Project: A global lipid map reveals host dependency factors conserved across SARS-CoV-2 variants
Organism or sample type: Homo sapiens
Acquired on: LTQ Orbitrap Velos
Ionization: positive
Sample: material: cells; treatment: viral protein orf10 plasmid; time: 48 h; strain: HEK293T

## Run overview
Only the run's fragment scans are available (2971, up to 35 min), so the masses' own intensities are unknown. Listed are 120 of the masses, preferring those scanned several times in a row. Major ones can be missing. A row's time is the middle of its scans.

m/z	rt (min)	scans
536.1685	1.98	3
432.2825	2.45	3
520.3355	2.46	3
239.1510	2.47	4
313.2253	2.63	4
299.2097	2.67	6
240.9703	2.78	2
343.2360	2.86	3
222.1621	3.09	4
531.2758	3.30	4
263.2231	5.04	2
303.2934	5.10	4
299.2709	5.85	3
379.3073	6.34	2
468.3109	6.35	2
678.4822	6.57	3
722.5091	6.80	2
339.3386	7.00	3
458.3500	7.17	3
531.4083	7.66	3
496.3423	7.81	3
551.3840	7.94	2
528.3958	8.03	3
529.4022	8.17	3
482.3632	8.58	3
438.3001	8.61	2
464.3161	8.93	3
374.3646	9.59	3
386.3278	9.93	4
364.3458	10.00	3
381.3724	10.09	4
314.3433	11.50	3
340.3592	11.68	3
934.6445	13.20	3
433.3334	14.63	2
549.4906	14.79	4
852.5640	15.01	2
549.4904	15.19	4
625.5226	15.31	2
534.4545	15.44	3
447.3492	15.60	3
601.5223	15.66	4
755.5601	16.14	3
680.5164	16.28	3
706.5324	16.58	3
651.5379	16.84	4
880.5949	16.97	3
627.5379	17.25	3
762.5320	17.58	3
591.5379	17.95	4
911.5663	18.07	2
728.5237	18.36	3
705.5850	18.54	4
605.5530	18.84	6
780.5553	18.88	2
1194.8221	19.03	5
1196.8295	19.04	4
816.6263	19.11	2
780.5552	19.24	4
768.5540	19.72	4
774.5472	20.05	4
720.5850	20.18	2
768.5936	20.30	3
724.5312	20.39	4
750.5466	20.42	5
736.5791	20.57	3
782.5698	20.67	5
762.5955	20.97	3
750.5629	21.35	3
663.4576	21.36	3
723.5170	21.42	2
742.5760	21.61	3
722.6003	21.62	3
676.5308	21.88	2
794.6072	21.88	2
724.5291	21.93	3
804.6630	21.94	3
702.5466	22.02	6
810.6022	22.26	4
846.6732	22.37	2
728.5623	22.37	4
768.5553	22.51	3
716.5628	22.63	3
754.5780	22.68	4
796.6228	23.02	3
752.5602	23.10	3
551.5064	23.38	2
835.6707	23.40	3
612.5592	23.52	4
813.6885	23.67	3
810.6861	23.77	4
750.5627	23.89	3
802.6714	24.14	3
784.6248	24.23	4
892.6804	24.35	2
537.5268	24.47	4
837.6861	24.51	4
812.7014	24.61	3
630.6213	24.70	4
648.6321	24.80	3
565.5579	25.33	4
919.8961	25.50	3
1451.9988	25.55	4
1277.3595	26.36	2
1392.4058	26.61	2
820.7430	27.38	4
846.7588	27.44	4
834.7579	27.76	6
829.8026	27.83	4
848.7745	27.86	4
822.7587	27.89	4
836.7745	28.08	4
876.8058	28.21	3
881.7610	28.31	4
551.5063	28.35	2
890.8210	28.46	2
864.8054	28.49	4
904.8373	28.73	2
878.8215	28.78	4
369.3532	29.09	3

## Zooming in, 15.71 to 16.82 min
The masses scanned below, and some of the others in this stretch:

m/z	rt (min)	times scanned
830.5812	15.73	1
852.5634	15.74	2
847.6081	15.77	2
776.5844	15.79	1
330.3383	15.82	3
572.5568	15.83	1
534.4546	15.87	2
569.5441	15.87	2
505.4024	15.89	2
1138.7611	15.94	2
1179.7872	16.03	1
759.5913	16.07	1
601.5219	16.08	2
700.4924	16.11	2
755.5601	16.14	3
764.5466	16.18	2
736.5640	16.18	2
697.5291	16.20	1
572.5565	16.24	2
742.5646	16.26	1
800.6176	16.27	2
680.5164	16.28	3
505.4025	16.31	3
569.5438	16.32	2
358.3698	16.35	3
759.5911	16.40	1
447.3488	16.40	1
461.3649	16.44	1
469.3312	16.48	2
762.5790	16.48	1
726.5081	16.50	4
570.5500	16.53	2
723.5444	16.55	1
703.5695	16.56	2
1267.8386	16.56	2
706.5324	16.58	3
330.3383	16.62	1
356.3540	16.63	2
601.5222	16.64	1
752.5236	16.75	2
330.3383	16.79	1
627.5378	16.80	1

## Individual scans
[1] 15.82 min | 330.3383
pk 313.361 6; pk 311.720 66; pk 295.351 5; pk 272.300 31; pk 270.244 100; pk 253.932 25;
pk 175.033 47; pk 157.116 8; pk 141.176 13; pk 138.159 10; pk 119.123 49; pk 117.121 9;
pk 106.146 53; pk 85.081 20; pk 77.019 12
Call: Best ion formula, uncertain: C20H44NO2+. Some main peaks are unassigned, so the spectrum may be mixed.

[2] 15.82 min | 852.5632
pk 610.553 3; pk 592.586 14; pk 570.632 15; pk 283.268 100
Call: Best ion formula, uncertain: C43H83NO13P+. Some main peaks are unassigned, so the spectrum may be mixed.

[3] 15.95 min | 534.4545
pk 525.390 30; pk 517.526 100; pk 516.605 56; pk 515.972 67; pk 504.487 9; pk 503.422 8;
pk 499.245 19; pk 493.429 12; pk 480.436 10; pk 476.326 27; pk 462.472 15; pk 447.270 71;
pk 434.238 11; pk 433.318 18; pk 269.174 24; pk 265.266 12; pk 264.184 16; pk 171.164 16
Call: Best ion formula, uncertain: C33H60NO4+. This scan alone may not settle the call. Some main peaks are unassigned, so the spectrum may be mixed.

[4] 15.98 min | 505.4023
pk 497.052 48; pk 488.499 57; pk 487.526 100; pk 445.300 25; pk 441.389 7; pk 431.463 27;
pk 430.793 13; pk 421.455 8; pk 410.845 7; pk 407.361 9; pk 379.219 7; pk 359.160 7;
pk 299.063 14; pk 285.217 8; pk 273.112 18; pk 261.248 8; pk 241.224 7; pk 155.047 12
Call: Best ion formula, uncertain: C30H53N2O4+. This scan alone may not settle the call. Some main peaks are unassigned, so the spectrum may be mixed.

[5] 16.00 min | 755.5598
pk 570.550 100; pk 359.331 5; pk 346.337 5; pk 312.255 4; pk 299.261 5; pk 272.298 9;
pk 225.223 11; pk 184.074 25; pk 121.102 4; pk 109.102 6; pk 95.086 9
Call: Fragments with one fitting formula: 109.102 C8H13+, 95.086 C7H11+.

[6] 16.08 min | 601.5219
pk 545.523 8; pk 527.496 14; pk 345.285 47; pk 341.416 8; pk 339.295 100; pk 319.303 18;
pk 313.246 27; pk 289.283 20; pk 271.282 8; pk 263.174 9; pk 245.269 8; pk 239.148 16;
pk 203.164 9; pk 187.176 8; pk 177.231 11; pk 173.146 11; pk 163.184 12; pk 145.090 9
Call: The ion is C39H69O4+. This scan alone may not settle the call. Some main peaks are unassigned, so the spectrum may be mixed.

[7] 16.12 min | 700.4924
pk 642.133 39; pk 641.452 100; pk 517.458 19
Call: Best ion formula, uncertain: C36H72NNaO8P+. This scan alone may not settle the call.

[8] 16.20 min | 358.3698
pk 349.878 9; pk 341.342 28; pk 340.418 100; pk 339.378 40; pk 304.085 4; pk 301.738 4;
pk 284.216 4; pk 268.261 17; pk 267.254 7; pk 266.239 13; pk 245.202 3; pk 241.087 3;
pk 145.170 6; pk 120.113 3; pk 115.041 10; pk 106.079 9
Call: Best ion formula, uncertain: C22H48NO2+.

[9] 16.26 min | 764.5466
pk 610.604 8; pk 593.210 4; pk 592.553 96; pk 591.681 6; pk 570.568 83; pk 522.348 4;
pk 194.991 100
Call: Best ion formula, uncertain: C40H79NO10P+. This scan alone may not settle the call.

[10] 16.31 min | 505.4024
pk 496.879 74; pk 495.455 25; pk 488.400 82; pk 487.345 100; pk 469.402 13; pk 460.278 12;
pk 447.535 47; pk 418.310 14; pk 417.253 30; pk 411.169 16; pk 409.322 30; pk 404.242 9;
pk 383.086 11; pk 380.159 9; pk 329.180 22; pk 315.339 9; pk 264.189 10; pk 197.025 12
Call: Best ion formula, uncertain: C30H53N2O4+. This scan alone may not settle the call. Some main peaks are unassigned, so the spectrum may be mixed.

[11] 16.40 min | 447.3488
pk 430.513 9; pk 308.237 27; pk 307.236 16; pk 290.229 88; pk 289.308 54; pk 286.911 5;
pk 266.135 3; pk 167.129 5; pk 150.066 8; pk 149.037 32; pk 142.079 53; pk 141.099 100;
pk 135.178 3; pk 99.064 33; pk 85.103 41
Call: Best ion formula, uncertain: C28H47O4+. Some main peaks are unassigned, so the spectrum may be mixed.

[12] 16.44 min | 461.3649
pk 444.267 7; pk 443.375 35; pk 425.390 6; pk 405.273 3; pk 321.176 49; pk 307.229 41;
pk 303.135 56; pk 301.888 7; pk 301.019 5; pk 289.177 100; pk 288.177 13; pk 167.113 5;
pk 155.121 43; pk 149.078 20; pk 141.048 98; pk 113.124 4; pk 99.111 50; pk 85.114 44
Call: Best ion formula, uncertain: C29H49O4+. Some main peaks are unassigned, so the spectrum may be mixed.

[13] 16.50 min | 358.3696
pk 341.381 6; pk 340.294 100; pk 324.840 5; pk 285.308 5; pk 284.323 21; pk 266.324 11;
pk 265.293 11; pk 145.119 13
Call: Best ion formula, uncertain: C22H48NO2+. This scan alone may not settle the call.

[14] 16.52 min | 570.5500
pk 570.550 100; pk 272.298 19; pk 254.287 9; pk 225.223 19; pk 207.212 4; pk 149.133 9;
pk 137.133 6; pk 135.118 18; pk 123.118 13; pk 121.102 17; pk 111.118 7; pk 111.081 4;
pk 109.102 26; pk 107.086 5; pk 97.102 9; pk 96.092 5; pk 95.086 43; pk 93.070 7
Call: Best ion formula, uncertain: C35H72NO4+. This scan alone may not settle the call.
Peak assignments:
93.070: C7H9+
95.086: C7H11+
97.102: C7H13+
107.086: C8H11+
109.102: C8H13+
111.081: C7H11O+
111.118: C8H15+
121.102: C9H13+
123.118: C9H15+
135.118: C10H15+
137.133: C10H17+
149.133: C11H17+
207.212: C15H27+
225.223: C15H29O+
570.550: C35H72NO4+ precursor

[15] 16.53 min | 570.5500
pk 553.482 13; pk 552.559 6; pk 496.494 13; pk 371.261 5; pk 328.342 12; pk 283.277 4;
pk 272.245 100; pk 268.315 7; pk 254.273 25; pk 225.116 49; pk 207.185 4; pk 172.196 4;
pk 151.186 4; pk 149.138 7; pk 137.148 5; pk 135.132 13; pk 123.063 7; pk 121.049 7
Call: Best ion formula, uncertain: C35H72NO4+. This scan alone may not settle the call. Some main peaks are unassigned, so the spectrum may be mixed.

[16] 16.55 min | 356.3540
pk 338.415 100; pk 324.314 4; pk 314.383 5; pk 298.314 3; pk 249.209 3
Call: The ion is C22H46NO2+. Some main peaks are unassigned, so the spectrum may be mixed.

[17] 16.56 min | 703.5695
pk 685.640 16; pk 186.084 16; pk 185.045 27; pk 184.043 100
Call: Best ion formula, uncertain: C47H75O4+. This scan alone may not settle the call. Some main peaks are unassigned, so the spectrum may be mixed.

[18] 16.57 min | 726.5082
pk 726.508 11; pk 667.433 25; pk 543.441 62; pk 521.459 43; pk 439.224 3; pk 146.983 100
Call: C38H74NNaO8P+; most likely C38H74NO8P as [M+Na]+. No structure assigned. Likely class: Glycerophospholipids.
Peak assignments:
146.983: C2H5NaO4P+
521.459: C33H61O4+
543.441: C33H60NaO4+ loss of C5H14NO4P
667.433: C35H65NaO8P+ loss of C3H9N
726.508: C38H74NNaO8P+ precursor

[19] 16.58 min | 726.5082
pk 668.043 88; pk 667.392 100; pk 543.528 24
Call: Best ion formula, uncertain: C38H74NNaO8P+. This scan alone may not settle the call. Some main peaks are unassigned, so the spectrum may be mixed.

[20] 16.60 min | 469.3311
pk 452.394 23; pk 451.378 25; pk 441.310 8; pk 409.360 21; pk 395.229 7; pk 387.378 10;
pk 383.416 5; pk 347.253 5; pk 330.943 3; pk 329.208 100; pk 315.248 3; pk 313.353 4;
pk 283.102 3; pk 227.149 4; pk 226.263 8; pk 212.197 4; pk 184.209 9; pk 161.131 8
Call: Best ion formula, uncertain: C28H46NaO4+. This scan alone may not settle the call.

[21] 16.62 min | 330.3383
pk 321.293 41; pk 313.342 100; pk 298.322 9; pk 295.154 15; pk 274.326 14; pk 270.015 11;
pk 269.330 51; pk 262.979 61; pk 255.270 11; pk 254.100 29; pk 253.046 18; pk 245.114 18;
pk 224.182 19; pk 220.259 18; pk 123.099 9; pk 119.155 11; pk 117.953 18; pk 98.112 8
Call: Best ion formula, uncertain: C20H44NO2+. Some main peaks are unassigned, so the spectrum may be mixed.

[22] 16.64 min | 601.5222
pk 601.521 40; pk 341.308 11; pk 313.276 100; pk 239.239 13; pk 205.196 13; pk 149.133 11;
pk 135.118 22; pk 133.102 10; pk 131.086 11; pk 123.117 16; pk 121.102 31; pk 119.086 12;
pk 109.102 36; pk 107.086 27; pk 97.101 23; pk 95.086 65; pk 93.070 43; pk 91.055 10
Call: Best ion formula, uncertain: C39H69O4+.
Peak assignments:
91.055: C7H7+
93.070: C7H9+
95.086: C7H11+
97.101: C7H13+
107.086: C8H11+
109.102: C8H13+
119.086: C9H11+
121.102: C9H13+
123.117: C9H15+
131.086: C10H11+
133.102: C10H13+
135.118: C10H15+
149.133: C11H17+
205.196: C15H25+
239.239: C16H31O+
313.276: C19H37O3+
601.521: C39H69O4+ precursor

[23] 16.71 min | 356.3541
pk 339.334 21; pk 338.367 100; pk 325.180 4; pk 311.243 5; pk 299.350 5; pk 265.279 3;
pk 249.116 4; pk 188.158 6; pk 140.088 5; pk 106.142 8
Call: The ion is C22H46NO2+. Some main peaks are unassigned, so the spectrum may be mixed.

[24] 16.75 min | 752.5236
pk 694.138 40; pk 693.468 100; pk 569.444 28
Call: Best ion formula, uncertain: C40H76NNaO8P+. This scan alone may not settle the call.

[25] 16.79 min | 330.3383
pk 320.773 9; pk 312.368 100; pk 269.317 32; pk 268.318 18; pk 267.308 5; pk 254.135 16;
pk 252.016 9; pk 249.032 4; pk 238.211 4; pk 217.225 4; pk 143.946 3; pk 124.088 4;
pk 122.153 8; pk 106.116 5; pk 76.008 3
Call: Best ion formula, uncertain: C20H44NO2+. Some main peaks are unassigned, so the spectrum may be mixed.

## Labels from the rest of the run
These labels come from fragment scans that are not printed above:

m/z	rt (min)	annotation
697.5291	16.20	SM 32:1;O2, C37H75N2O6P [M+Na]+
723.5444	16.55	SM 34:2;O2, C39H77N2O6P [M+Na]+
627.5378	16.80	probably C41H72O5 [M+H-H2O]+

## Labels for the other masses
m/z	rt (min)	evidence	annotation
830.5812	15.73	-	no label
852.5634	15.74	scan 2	tentatively C43H83NO13P+ (the spectrum may be mixed)
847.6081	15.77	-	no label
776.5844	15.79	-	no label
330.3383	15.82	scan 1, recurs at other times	tentatively C20H44NO2+ (the spectrum may be mixed) (perhaps background, or a peak's tail)
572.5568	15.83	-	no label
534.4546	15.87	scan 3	tentatively C33H60NO4+ (the spectrum may be mixed)
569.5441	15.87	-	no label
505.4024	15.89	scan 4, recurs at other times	tentatively C30H53N2O4+ (the spectrum may be mixed) (perhaps background, or a peak's tail)
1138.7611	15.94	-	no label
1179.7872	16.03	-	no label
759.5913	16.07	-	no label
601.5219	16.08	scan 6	probably C39H69O4+ (the spectrum may be mixed)
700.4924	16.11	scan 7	tentatively C36H72NNaO8P+
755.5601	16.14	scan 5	no label
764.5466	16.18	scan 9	tentatively C40H79NO10P+
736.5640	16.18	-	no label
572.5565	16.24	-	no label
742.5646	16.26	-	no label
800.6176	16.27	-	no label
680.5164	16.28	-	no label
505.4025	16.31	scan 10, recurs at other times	tentatively C30H53N2O4+ (the spectrum may be mixed) (perhaps background, or a peak's tail)
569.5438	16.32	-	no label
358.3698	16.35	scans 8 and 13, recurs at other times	tentatively C22H48NO2+ (perhaps background, or a peak's tail)
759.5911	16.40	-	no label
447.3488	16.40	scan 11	tentatively C28H47O4+ (the spectrum may be mixed)
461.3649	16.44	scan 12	tentatively C29H49O4+ (the spectrum may be mixed)
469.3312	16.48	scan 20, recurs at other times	tentatively C28H46NaO4+ (perhaps background, or a peak's tail)
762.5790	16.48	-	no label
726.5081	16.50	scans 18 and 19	probably C38H74NO8P [M+Na]+
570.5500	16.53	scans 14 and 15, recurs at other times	tentatively C35H72NO4+ (perhaps background, or a peak's tail)
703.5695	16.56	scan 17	tentatively C47H75O4+ (the spectrum may be mixed)
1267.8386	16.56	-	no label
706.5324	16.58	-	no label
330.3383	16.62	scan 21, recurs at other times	tentatively C20H44NO2+ (the spectrum may be mixed) (perhaps background, or a peak's tail)
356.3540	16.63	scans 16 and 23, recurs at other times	probably C22H46NO2+ (the spectrum may be mixed) (perhaps background, or a peak's tail)
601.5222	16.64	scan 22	tentatively C39H69O4+
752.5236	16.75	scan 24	tentatively C40H76NNaO8P+
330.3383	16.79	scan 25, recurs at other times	tentatively C20H44NO2+ (the spectrum may be mixed) (perhaps background, or a peak's tail)